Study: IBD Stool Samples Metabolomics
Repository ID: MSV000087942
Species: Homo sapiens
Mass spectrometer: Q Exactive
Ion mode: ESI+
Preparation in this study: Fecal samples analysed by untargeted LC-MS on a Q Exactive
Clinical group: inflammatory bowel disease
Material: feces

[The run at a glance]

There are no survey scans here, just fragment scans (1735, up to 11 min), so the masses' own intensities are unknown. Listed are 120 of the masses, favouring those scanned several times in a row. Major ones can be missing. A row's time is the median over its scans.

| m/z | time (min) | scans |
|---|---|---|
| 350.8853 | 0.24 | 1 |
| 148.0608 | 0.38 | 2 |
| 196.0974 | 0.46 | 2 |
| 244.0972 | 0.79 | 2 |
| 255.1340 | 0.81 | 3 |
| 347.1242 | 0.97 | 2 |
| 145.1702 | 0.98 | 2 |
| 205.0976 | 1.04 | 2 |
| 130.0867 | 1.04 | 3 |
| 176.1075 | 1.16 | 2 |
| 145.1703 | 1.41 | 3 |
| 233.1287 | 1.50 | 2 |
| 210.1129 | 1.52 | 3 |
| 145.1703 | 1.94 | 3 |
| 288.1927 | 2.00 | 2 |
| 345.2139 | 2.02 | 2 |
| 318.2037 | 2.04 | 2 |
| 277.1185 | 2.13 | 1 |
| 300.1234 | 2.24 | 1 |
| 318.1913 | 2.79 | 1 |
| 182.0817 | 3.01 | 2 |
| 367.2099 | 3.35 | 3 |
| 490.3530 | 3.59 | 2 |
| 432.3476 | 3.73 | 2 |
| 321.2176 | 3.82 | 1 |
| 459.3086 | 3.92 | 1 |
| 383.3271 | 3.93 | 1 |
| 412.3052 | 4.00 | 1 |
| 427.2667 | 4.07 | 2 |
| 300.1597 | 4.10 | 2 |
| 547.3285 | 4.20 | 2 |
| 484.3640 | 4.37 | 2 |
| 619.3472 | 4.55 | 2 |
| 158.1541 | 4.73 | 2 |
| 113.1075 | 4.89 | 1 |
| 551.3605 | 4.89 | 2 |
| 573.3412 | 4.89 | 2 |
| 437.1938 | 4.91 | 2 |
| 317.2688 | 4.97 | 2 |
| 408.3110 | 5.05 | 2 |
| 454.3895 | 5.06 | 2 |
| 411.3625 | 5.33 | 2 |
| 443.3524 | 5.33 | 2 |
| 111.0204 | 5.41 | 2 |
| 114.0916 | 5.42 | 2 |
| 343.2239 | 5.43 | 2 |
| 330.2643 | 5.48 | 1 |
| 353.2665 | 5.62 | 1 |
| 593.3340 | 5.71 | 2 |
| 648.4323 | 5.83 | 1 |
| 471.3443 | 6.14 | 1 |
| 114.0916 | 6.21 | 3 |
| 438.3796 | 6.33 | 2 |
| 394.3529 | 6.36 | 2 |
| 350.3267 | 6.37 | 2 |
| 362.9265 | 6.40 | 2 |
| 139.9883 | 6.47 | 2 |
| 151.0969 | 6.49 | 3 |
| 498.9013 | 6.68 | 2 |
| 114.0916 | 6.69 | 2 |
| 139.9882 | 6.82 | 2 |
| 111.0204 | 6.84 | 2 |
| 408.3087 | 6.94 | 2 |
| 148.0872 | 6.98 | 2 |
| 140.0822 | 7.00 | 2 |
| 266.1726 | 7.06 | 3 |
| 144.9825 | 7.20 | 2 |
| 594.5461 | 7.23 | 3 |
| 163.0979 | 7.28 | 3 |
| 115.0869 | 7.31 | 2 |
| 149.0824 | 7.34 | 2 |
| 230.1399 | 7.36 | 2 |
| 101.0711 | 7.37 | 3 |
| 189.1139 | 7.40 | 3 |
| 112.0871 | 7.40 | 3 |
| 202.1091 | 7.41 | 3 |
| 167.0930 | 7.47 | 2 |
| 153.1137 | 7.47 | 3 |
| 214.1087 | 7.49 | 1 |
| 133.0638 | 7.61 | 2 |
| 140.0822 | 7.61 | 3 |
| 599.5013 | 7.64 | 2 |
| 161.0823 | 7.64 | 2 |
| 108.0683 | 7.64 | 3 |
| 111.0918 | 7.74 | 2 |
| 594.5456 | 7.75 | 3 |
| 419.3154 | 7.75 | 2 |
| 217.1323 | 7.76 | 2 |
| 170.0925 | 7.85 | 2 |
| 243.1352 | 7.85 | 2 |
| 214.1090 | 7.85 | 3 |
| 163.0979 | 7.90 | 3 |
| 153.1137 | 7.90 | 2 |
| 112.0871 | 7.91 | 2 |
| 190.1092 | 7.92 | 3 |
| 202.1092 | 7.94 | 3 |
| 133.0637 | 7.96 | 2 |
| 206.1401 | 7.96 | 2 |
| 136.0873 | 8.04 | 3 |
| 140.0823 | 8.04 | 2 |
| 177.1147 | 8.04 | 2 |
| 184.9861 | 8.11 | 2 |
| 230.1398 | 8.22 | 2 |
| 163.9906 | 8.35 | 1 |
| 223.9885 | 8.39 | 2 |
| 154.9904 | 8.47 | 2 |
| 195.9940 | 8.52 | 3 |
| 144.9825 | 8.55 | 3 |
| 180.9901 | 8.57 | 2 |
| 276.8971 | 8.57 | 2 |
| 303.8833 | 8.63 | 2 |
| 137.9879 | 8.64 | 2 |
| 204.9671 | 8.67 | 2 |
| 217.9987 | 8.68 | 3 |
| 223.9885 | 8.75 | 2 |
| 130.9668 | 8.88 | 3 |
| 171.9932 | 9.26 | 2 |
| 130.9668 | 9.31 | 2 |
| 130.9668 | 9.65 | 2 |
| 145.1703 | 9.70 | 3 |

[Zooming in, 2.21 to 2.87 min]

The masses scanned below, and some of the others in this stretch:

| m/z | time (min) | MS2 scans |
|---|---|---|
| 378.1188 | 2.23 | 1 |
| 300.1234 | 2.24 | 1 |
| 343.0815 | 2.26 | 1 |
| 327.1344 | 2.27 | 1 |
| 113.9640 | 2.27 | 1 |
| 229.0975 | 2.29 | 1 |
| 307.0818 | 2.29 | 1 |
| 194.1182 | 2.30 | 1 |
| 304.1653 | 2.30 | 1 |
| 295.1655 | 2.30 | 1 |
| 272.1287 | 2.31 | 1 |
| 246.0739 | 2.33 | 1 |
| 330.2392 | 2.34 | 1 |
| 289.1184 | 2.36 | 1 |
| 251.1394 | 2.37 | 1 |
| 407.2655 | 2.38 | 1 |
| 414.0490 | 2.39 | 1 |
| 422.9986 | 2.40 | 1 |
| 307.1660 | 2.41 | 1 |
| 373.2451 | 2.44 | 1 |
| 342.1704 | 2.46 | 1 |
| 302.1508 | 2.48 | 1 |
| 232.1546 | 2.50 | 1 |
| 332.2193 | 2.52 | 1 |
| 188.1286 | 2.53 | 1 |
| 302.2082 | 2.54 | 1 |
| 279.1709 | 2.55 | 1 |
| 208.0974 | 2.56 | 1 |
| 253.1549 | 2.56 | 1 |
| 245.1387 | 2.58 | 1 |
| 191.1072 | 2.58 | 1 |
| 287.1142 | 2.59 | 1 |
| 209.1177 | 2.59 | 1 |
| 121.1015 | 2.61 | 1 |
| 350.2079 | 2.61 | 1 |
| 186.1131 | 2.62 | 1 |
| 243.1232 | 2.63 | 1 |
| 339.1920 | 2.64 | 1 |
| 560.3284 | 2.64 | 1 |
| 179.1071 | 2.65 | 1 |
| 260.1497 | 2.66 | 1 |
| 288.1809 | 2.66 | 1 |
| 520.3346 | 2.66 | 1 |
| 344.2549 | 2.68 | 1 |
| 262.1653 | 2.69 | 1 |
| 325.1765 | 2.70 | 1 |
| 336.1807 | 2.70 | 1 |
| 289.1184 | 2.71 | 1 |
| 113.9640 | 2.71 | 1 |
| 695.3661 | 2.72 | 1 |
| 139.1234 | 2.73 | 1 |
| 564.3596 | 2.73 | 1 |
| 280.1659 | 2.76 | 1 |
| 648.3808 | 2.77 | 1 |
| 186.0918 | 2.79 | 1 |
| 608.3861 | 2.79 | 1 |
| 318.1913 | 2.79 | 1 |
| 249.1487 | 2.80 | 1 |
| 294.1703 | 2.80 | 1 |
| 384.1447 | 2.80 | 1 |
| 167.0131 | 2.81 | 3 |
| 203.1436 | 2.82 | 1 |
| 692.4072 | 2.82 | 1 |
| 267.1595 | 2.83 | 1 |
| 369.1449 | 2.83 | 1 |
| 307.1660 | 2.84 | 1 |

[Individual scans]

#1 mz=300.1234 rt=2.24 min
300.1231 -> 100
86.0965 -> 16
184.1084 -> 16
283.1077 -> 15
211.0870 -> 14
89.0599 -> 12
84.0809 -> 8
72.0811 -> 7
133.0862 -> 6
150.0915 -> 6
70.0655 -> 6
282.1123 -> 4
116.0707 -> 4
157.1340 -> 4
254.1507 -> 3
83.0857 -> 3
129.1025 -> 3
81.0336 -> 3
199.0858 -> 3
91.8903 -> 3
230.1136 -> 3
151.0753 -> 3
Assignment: Ion formula probably C17H18NO4+. A better scan would help confirm this.

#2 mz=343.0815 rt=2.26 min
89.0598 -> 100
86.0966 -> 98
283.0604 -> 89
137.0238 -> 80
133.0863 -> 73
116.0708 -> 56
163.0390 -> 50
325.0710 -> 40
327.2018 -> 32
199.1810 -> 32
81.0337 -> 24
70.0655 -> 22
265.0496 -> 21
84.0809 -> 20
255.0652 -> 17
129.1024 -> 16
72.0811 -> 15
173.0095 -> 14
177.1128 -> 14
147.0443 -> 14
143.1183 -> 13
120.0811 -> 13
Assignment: Losses from the precursor: H2O to 325.0710, C2H4O2 to 283.0604. Small ions: 143.1183 C7H15N2O+, 133.0863 C6H13O3+, 129.1024 C6H13N2O+, 120.0811 C8H10N+, 116.0708 C5H10NO2+, 89.0598 C4H9O2+, 86.0966 C5H12N+, 84.0809 C5H10N+, 81.0337 C5H5O+, 72.0811 C4H10N+, 70.0655 C4H8N+.

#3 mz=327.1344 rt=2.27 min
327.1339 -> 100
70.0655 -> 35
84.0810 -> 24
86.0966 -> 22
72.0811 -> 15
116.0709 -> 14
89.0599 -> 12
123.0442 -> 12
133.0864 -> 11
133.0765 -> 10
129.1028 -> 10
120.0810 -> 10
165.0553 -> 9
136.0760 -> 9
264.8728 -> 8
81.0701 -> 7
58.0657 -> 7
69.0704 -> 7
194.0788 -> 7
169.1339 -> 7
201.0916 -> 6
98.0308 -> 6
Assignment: Candidate ion formulas, none certain: C18H19N2O4+, score 0.77. The first would be C18H18N2O4 as [M+H]+. If C18H19N2O4+: fragment formulas: 201.0916 C13H13O2+, 165.0553 C9H9O3+, 136.0760 C8H10NO+, 133.0765 C8H9N2+, 129.1028 C6H13N2O+, 123.0442 C7H7O2+, 120.0810 C8H10N+, 116.0709 C5H10NO2+, 86.0966 C5H12N+, 84.0810 C5H10N+, 81.0701 C6H9+, 72.0811 C4H10N+, 70.0655 C4H8N+, 69.0704 C5H9+, 58.0657 C3H8N+.

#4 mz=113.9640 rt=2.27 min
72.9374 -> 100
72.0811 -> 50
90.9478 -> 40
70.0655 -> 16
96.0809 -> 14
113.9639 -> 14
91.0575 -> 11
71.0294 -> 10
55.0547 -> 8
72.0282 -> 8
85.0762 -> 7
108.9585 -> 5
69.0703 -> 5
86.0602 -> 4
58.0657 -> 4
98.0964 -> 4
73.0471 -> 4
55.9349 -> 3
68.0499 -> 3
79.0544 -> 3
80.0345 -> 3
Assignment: Likely iron adduct ion: FeC2H4NO+. A better scan would help confirm this. (p = 0.95)

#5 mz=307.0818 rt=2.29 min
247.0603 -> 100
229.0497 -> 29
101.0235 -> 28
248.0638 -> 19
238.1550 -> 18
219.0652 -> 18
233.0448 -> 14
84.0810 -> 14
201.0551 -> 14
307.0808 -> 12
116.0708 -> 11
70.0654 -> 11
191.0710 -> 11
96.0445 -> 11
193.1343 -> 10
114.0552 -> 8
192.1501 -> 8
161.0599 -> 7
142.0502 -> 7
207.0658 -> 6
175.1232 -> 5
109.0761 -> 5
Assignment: Losses from the precursor: C2H4O2 to 247.0603. Small ions: 142.0502 C6H8NO3+, 116.0708 C5H10NO2+, 114.0552 C5H8NO2+, 101.0235 C4H5O3+, 96.0445 C5H6NO+, 84.0810 C5H10N+, 70.0654 C4H8N+.

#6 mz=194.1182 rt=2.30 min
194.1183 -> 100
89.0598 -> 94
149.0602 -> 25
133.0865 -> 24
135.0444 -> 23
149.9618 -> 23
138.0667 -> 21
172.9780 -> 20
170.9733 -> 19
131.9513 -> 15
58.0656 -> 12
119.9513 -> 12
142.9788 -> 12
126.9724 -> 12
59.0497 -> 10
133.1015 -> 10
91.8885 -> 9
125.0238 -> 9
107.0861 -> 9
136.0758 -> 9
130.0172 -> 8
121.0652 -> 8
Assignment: Ion formula probably C11H16NO2+. (p = 0.73).
Assigned peaks:
  58.0656 C3H8N+ loss of C8H8O2
  59.0497 C3H7O+ loss of C8H9NO
  107.0861 C8H11+ loss of C3H5NO2
  121.0652 C8H9O+ loss of C3H7NO
  133.1015 C10H13+ loss of CH3NO2
  135.0444 C8H7O2+ loss of C3H9N
  136.0758 C8H10NO+ loss of C3H6O
  149.0602 C9H9O2+ loss of C2H7N
  194.1183 precursor

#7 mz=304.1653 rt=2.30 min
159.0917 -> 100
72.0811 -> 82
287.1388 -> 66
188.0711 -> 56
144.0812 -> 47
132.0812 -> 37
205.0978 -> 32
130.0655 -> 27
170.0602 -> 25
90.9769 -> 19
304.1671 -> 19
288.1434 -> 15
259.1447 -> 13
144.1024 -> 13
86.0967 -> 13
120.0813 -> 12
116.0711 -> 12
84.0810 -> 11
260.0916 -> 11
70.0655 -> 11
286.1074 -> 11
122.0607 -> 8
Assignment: [M+H]+ of C16H21N3O3; probably Val-trp, CC(C)C(N)C(=O)NC(Cc1c[nH]c2ccccc12)C(=O)O or a near isomer. (p = 0.72). Class: Carboxylic acids and derivatives.
Assigned peaks:
  70.0655 C4H8N+
  72.0811 C4H10N+
  84.0810 C5H10N+
  86.0967 C5H12N+
  116.0711 C5H10NO2+ loss of C11H12N2O
  120.0813 C8H10N+ loss of C8H12N2O3
  122.0607 C7H8NO+ loss of C9H14N2O2
  130.0655 C9H8N+ loss of C7H14N2O3
  132.0812 C9H10N+ loss of C7H12N2O3
  144.0812 C10H10N+ loss of C6H12N2O3
  144.1024 C7H14NO2+ loss of C9H8N2O
  159.0917 C10H11N2+ loss of C6H11NO3
  170.0602 C11H8NO+ loss of C5H14N2O2
  188.0711 C11H10NO2+ loss of C5H12N2O
  205.0978 C11H13N2O2+ loss of C5H9NO
  259.1447 C15H19N2O2+ loss of CH3NO
  287.1388 C16H19N2O3+ loss of NH3
  304.1671 precursor

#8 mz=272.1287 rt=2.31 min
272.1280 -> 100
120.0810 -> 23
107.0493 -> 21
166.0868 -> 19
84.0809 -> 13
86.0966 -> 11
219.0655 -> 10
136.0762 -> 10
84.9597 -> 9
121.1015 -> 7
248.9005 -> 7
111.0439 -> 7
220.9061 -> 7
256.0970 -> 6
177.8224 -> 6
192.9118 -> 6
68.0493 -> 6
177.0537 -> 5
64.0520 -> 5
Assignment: Tentatively 2-[(2-hydroxyphenyl)methylamino]-3-phenylpropanoic acid, O=C(O)C(Cc1ccccc1)NCc1ccccc1O or a related isomer (C16H17NO3, [M+H]+). (p = 0.51).
Assigned peaks:
  68.0493 C4H6N+
  84.0809 C5H10N+ loss of C11H8O3
  86.0966 C5H12N+ loss of C11H6O3
  107.0493 C7H7O+ loss of C9H11NO2
  111.0439 C6H7O2+ loss of C10H11NO
  120.0810 C8H10N+ loss of C8H8O3
  121.1015 C9H13+ loss of C7H5NO3
  136.0762 C8H10NO+ loss of C8H8O2
  166.0868 C9H12NO2+ loss of C7H6O
  256.0970 C15H14NO3+ loss of CH4
  272.1280 precursor

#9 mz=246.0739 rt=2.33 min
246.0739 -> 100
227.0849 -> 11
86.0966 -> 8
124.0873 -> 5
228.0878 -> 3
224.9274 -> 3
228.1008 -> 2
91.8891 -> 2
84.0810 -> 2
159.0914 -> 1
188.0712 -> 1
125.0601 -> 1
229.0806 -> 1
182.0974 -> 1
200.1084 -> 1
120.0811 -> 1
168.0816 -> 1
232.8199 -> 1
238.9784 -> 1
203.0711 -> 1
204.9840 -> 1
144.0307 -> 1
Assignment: Ion formula probably C11H13NNaO4+. This ion alone may not settle the call.

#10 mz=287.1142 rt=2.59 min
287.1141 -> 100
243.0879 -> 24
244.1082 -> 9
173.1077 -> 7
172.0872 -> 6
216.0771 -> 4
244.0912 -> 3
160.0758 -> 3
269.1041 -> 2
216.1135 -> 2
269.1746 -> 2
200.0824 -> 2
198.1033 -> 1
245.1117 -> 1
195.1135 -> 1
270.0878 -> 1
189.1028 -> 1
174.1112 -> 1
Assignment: [M+H]+ of C14H14N4O3, probably 10-(2-hydroxyethyl)-7,8-dimethylbenzo[g]pteridine-2,4-dione, Cc1cc2nc3c(=O)[nH]c(=O)nc-3n(CCO)c2cc1C. (p = 0.72).
Candidates for C14H14N4O3 [M+H]+, with the chance of each:
  10-(2-hydroxyethyl)-7,8-dimethylbenzo[g]pteridine-2,4-dione, Cc1cc2nc3c(=O)[nH]c(=O)nc-3n(CCO)c2cc1C, p=72%
  other, p=28%
Assigned peaks:
  160.0758 C10H10NO+ loss of C4H5N3O2
  172.0872 C10H10N3+ loss of C4H5NO3
  173.1077 C11H13N2+ loss of C3H2N2O3
  198.1033 C12H12N3+ loss of C2H3NO3
  200.0824 C11H10N3O+ loss of C3H5NO2
  216.0771 C11H10N3O2+ loss of C3H5NO
  216.1135 C12H14N3O+ loss of C2HNO2
  243.0879 C12H11N4O2+ loss of C2H4O
  244.1082 C13H14N3O2+ loss of HNCO
  269.1041 C14H13N4O2+ loss of H2O
  270.0878 C14H12N3O3+ loss of NH3
  287.1141 precursor

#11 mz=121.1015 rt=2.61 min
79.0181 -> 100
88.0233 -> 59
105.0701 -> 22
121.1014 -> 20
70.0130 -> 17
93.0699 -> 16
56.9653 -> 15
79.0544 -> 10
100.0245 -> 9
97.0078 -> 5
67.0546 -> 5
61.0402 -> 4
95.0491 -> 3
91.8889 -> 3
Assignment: Ion formula C9H13+; adduct and structure open. Possibly formed in the source. Much of the strong signal is not assigned to this ion.

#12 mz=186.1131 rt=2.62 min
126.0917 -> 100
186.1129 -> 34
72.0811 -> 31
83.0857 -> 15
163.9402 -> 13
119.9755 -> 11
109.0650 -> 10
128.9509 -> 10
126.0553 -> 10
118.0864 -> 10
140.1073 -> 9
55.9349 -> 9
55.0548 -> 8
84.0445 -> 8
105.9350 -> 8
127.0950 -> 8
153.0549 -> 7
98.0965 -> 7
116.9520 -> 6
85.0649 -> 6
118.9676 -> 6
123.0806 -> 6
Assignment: Ion C9H16NO3+, likely [M+H]+ of C9H15NO3; structure open. A better scan would help confirm this. (p = 0.81).
Candidates for C9H15NO3 [M+H]+, with the chance of each:
  2-[[(E)-but-2-enoyl]amino]pentanoic acid, CC=CC(=O)NC(CCC)C(=O)O, p=10%
  other, p=90%
Assigned peaks:
  55.0548 C4H7+ loss of C5H9NO3
  72.0811 C4H10N+ loss of C5H6O3
  83.0857 C6H11+ loss of C3H5NO3
  84.0445 C4H6NO+ loss of C5H10O2
  85.0649 C5H9O+ loss of C4H7NO2
  98.0965 C6H12N+ loss of C3H4O3
  109.0650 C7H9O+ loss of C2H7NO2
  118.0864 C5H12NO2+ loss of C4H4O
  123.0806 C8H11O+ loss of CH5NO2
  126.0553 C6H8NO2+ loss of C3H8O
  126.0917 C7H12NO+ loss of C2H4O2
  140.1073 C8H14NO+ loss of CH2O2
  186.1129 precursor

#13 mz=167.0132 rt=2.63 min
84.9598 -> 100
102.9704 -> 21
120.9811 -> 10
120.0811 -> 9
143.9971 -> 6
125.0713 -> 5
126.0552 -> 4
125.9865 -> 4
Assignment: Reads as inorganic or metal-containing ion. (p = 0.80)

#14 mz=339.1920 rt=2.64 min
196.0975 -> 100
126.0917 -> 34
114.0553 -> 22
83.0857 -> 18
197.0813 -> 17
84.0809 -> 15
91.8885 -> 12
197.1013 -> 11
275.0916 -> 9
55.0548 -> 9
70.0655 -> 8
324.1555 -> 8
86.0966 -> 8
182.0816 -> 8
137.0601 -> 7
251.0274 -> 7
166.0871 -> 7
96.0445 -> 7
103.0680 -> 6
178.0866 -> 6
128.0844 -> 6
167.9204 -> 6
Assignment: Small ions: 166.0871 C9H12NO2+, 137.0601 C8H9O2+, 126.0917 C7H12NO+, 114.0553 C5H8NO2+, 96.0445 C5H6NO+, 86.0966 C5H12N+, 84.0809 C5H10N+, 83.0857 C6H11+, 70.0655 C4H8N+, 55.0548 C4H7+. Candidate ion formulas, none certain: C17H27N2O5+, score 0.23.

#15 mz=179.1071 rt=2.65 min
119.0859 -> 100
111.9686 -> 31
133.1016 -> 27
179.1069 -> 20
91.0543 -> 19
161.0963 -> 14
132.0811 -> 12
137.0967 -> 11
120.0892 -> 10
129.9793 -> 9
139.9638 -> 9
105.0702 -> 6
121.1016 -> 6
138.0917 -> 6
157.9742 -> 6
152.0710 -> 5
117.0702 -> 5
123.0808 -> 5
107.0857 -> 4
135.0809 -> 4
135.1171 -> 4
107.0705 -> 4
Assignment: Ion C11H15O2+, likely [M+H]+ of C11H14O2; structure open. (p = 0.74).
Assigned peaks:
  91.0543 C7H7+ loss of C4H8O2
  105.0702 C8H9+ loss of C3H6O2
  107.0857 C8H11+ loss of C3H4O2
  117.0702 C9H9+ loss of C2H6O2
  119.0859 C9H11+ loss of C2H4O2
  121.1016 C9H13+ loss of C2H2O2
  123.0808 C8H11O+ loss of C3H4O
  133.1016 C10H13+ loss of CH2O2
  135.0809 C9H11O+ loss of C2H4O
  135.1171 C10H15+ loss of CO2
  137.0967 C9H13O+ loss of C2H2O
  161.0963 C11H13O+ loss of H2O
  179.1069 precursor

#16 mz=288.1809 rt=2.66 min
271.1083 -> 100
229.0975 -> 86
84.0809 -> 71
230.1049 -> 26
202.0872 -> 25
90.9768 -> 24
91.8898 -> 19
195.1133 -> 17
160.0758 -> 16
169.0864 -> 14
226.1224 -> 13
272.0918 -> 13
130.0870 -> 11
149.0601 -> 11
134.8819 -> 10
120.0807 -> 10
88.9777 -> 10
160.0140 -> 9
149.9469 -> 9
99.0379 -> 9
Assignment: Ion formula probably C14H26NO5+. A better scan would help confirm this. Much of the strong signal is not assigned to this ion.

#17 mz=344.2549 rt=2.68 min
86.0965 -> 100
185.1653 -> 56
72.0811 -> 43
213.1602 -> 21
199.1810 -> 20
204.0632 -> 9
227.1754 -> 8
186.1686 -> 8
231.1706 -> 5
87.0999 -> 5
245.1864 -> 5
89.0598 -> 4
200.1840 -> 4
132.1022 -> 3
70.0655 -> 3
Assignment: Tentatively Val-Leu-Ile, CCC(C)C(NC(=O)C(CC(C)C)NC(=O)C(N)C(C)C)C(=O)O or a related isomer (C17H33N3O4, [M+H]+). (p = 0.50). Class: Polypeptides.
Assigned peaks:
  72.0811 C4H10N+
  86.0965 C5H12N+
  185.1653 C10H21N2O+ loss of C7H13NO3
  199.1810 C11H23N2O+ loss of C6H11NO3
  213.1602 C11H21N2O2+ loss of C6H13NO2
  227.1754 C12H23N2O2+ loss of C5H11NO2
  231.1706 C11H23N2O3+ loss of C6H11NO
  245.1864 C12H25N2O3+ loss of C5H9NO

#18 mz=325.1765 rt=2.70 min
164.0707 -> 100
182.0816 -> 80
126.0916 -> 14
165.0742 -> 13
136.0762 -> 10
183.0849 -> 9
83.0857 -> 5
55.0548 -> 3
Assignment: Ion formula probably C16H25N2O5+. This spectrum alone may not be enough to confirm it. (p = 0.64).
Assigned peaks:
  83.0857 C6H11+
  126.0916 C7H12NO+ loss of C9H13NO4
  136.0762 C8H10NO+ loss of C8H15NO4
  164.0707 C9H10NO2+ loss of C7H15NO3
  182.0816 C9H12NO3+ loss of C7H13NO2

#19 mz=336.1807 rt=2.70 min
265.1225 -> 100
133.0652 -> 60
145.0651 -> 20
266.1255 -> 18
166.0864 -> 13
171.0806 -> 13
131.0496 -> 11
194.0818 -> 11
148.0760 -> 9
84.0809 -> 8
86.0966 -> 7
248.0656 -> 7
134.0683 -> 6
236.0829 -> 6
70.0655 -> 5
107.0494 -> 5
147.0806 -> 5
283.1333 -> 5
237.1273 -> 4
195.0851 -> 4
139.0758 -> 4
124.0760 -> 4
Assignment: Ion C18H26NO5+, likely [M+H]+ of C18H25NO5; structure open. A better scan would help confirm this. (p = 0.77).
Assigned peaks:
  70.0655 C4H8N+
  84.0809 C5H10N+
  86.0966 C5H12N+
  107.0494 C7H7O+
  131.0496 C9H7O+
  133.0652 C9H9O+
  145.0651 C10H9O+ loss of C8H17NO4
  147.0806 C10H11O+ loss of C8H15NO4
  148.0760 C9H10NO+ loss of C9H16O4
  166.0864 C9H12NO2+ loss of C9H14O3
  171.0806 C12H11O+ loss of C6H15NO4
  194.0818 C10H12NO3+ loss of C8H14O2
  237.1273 C17H17O+
  265.1225 C18H17O2+
  283.1333 C18H19O3+ loss of 2 H2O + NH3

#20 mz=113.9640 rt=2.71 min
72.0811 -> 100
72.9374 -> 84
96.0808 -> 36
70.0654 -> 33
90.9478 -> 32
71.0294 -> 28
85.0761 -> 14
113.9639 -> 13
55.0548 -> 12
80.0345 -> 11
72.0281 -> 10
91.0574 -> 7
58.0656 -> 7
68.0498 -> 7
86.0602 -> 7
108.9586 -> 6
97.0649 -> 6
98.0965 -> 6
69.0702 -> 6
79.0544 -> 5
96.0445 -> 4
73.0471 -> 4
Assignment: No confident match or formula.

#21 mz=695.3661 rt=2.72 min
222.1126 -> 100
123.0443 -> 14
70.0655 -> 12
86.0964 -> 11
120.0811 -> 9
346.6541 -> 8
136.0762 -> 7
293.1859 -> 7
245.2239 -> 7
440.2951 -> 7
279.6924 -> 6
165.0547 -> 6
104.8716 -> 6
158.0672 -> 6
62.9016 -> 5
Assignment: Tentatively NCCCN(CCCCN(CCCNC(=O)CCc1ccc(O)c(O)c1)C(=O)CCc1ccc(O)c(O)c1)C(=O)CCc1ccc(O)c(O)c1 or a related isomer (C37H50N4O9, [M+H]+). (p = 0.52).
Candidates for C37H50N4O9 [M+H]+, with the chance of each:
  NCCCN(CCCCN(CCCNC(=O)CCc1ccc(O)c(O)c1)C(=O)CCc1ccc(O)c(O)c1)C(=O)CCc1ccc(O)c(O)c1, p=21%
  O=C(CCc1ccc(O)c(O)c1)NCCCNCCCCN(CCCNC(=O)CCc1ccc(O)c(O)c1)C(=O)CCc1ccc(O)c(O)c1 (in silico), p=12%
  NCCCNCCCCNCCC(C(=O)CCc1ccc(O)c(O)c1)N(C(=O)CCc1ccc(O)c(O)c1)C(=O)CCc1ccc(O)c(O)c1, p=4%
  other, p=63%
Assigned peaks:
  70.0655 C4H8N+
  86.0964 C5H12N+
  120.0811 C8H10N+
  123.0443 C7H7O2+
  136.0762 C8H10NO+
  165.0547 C9H9O3+
  222.1126 C12H16NO3+
  293.1859 C16H25N2O3+
  440.2951 C31H38NO+

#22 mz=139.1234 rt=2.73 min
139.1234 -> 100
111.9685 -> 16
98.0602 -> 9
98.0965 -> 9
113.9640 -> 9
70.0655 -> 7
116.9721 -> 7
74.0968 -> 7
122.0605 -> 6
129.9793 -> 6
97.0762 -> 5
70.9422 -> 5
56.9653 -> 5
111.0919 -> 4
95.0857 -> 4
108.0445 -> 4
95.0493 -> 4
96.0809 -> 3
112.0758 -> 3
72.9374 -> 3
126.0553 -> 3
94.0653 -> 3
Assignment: Ion formula probably C8H15N2+. This spectrum alone may not be enough to confirm it.

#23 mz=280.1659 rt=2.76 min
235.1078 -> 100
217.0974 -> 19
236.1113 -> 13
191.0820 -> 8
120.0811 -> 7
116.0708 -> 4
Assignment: Ion formula probably C14H22N3O3+. (p = 0.86).
Assigned peaks:
  120.0811 C8H10N+ loss of C6H12N2O3
  191.0820 C10H11N2O2+ loss of C4H11NO
  217.0974 C12H13N2O2+
  235.1078 C12H15N2O3+ loss of C2H7N

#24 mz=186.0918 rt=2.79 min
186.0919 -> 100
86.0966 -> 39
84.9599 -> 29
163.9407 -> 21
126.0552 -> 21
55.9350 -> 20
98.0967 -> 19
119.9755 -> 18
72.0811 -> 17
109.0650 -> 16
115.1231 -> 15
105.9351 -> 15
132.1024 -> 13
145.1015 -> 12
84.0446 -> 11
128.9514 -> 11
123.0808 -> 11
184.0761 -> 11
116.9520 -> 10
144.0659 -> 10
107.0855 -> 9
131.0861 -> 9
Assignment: Ion formula C12H12NO+; adduct and structure open. Possibly formed in the source.

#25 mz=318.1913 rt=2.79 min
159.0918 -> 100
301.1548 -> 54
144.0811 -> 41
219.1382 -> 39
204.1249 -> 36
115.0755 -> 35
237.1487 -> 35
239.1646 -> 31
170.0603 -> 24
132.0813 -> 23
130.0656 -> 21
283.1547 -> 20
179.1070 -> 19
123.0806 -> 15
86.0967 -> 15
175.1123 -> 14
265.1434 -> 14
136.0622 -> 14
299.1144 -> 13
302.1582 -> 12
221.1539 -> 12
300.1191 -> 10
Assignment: Ion formula probably C15H28NO6+. This spectrum alone may not be enough to confirm it. (p = 0.70).
Assigned peaks:
  115.0755 C6H11O2+
  123.0806 C8H11O+ loss of C7H17NO5
  170.0603 C11H8NO+
  175.1123 C12H15O+
  219.1382 C14H19O2+
  221.1539 C14H21O2+
  237.1487 C14H21O3+
  239.1646 C14H23O3+ loss of CH5NO3
  265.1434 C15H21O4+ loss of 2 H2O + NH3
  283.1547 C15H23O5+ loss of H2O + NH3

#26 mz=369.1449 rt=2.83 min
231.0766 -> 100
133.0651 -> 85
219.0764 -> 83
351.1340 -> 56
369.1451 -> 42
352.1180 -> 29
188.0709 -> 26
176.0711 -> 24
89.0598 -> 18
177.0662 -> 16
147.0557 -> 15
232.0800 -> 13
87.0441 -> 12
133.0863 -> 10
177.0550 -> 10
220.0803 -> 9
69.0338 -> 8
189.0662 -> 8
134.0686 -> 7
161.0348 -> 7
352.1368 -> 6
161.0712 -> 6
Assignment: Ion C20H21N2O5+, likely [M+H]+ of C20H20N2O5; structure open. (p = 0.84).
Assigned peaks:
  69.0338 C4H5O+
  87.0441 C4H7O2+
  133.0651 C9H9O+
  147.0557 C8H7N2O+
  161.0348 C8H5N2O2+
  161.0712 C9H9N2O+
  176.0711 C10H10NO2+ loss of C10H11NO3
  177.0550 C10H9O3+ loss of C10H12N2O2
  177.0662 C9H9N2O2+ loss of C11H12O3
  188.0709 C11H10NO2+ loss of C9H11NO3
  189.0662 C10H9N2O2+ loss of C10H12O3
  219.0764 C11H11N2O3+ loss of C9H10O2
  231.0766 C12H11N2O3+ loss of C8H10O2
  351.1340 C20H19N2O4+ loss of H2O
  352.1180 C20H18NO5+ loss of NH3
  369.1451 precursor

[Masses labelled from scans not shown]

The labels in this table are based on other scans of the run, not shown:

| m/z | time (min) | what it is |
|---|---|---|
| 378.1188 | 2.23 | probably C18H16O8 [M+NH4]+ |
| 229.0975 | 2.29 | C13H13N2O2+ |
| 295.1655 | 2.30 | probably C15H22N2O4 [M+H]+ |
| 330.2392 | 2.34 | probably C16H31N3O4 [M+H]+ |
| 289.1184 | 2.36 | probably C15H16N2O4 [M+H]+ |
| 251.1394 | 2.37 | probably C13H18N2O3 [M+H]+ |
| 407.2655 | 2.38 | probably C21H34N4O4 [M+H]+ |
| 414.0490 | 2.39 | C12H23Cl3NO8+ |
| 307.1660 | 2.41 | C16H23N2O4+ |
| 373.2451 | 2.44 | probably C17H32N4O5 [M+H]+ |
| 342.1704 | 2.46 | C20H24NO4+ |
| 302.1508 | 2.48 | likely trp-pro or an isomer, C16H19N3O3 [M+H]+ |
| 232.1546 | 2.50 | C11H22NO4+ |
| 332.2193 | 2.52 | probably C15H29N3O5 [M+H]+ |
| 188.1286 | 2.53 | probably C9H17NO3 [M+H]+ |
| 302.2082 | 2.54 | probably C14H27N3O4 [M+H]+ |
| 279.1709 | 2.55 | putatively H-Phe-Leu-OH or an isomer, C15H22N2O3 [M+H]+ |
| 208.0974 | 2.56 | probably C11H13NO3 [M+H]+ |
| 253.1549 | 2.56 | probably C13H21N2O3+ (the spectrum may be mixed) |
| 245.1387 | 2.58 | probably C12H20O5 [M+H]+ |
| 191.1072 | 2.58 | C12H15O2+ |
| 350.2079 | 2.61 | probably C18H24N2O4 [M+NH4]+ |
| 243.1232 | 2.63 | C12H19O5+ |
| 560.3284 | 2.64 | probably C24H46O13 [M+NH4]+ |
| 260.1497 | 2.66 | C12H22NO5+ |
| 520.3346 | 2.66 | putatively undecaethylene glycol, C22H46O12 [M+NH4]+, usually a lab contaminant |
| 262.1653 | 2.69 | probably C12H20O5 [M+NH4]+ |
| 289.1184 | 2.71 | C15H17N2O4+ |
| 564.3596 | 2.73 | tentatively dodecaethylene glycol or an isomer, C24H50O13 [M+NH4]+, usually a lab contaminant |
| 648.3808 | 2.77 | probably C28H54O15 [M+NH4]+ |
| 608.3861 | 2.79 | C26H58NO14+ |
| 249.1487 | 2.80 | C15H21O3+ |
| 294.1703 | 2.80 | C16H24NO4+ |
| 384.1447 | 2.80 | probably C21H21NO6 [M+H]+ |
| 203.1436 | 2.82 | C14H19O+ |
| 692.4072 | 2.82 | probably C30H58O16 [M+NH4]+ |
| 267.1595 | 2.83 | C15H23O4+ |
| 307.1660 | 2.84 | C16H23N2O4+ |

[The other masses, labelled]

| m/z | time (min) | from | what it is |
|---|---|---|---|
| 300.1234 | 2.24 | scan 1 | tentatively C17H18NO4+ |
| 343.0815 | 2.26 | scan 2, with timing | probably [M+H-H2O]+ of the molecule that gives 378.1188 (C18H16O8) |
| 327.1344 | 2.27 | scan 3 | unknown |
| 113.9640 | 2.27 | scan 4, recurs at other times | probably an iron adduct ion (perhaps background, or a peak's tail) |
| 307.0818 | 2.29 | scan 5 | unknown |
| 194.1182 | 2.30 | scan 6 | tentatively C11H16NO2+ |
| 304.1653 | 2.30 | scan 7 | likely Val-trp or an isomer, C16H21N3O3 [M+H]+ |
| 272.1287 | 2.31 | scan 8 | tentatively 2-[(2-hydroxyphenyl)methylamino]-3-phenylpropanoic acid or an isomer, C16H17NO3 [M+H]+ |
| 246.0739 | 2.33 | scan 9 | tentatively C11H13NNaO4+ |
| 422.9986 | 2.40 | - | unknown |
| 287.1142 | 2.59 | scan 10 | likely 10-(2-hydroxyethyl)-7,8-dimethylbenzo[g]pteridine-2,4-dione, C14H14N4O3 [M+H]+ |
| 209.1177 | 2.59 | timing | probably [M+H-2H2O]+ of the molecule that gives 245.1387 (C12H20O5) |
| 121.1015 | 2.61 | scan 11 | probably C9H13+ (the spectrum may be mixed) |
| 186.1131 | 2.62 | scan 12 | probably C9H15NO3 [M+H]+ |
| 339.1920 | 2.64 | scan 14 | unknown |
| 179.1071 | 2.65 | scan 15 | probably C11H14O2 [M+H]+ |
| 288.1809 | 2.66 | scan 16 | tentatively C14H26NO5+ (the spectrum may be mixed) |
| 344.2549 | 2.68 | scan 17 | tentatively Val-Leu-Ile or an isomer, C17H33N3O4 [M+H]+ |
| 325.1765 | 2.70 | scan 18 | tentatively C16H25N2O5+ |
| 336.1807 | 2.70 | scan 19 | probably C18H25NO5 [M+H]+ |
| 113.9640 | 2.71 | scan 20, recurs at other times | unknown (perhaps background, or a peak's tail) |
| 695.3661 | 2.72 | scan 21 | tentatively NCCCN(CCCCN(CCCNC(=O)CCc1ccc(O)c(O)c1)C(=O)CCc1ccc(O)c(O)c1)C(=O)CCc1ccc(O)c(O)c1 or an isomer, C37H50N4O9 [M+H]+ |
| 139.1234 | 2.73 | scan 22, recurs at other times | tentatively C8H15N2+ (perhaps background, or a peak's tail) |
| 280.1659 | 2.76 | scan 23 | tentatively C14H22N3O3+ |
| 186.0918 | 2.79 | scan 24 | probably C12H12NO+ |
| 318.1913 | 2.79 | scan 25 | tentatively C15H28NO6+ |
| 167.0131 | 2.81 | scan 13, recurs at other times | probably an inorganic or metal-containing ion (perhaps background, or a peak's tail) |
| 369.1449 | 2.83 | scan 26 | probably C20H20N2O5 [M+H]+ |

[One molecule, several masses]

- At 2.23 min, 2 masses probably come from one molecule, C18H16O8: 378.1188 [M+NH4]+ and 343.0815 [M+H-H2O]+.
- At 2.58 min, 2 masses probably come from one molecule, C12H20O5: 245.1387 [M+H]+ and 209.1177 [M+H-2H2O]+.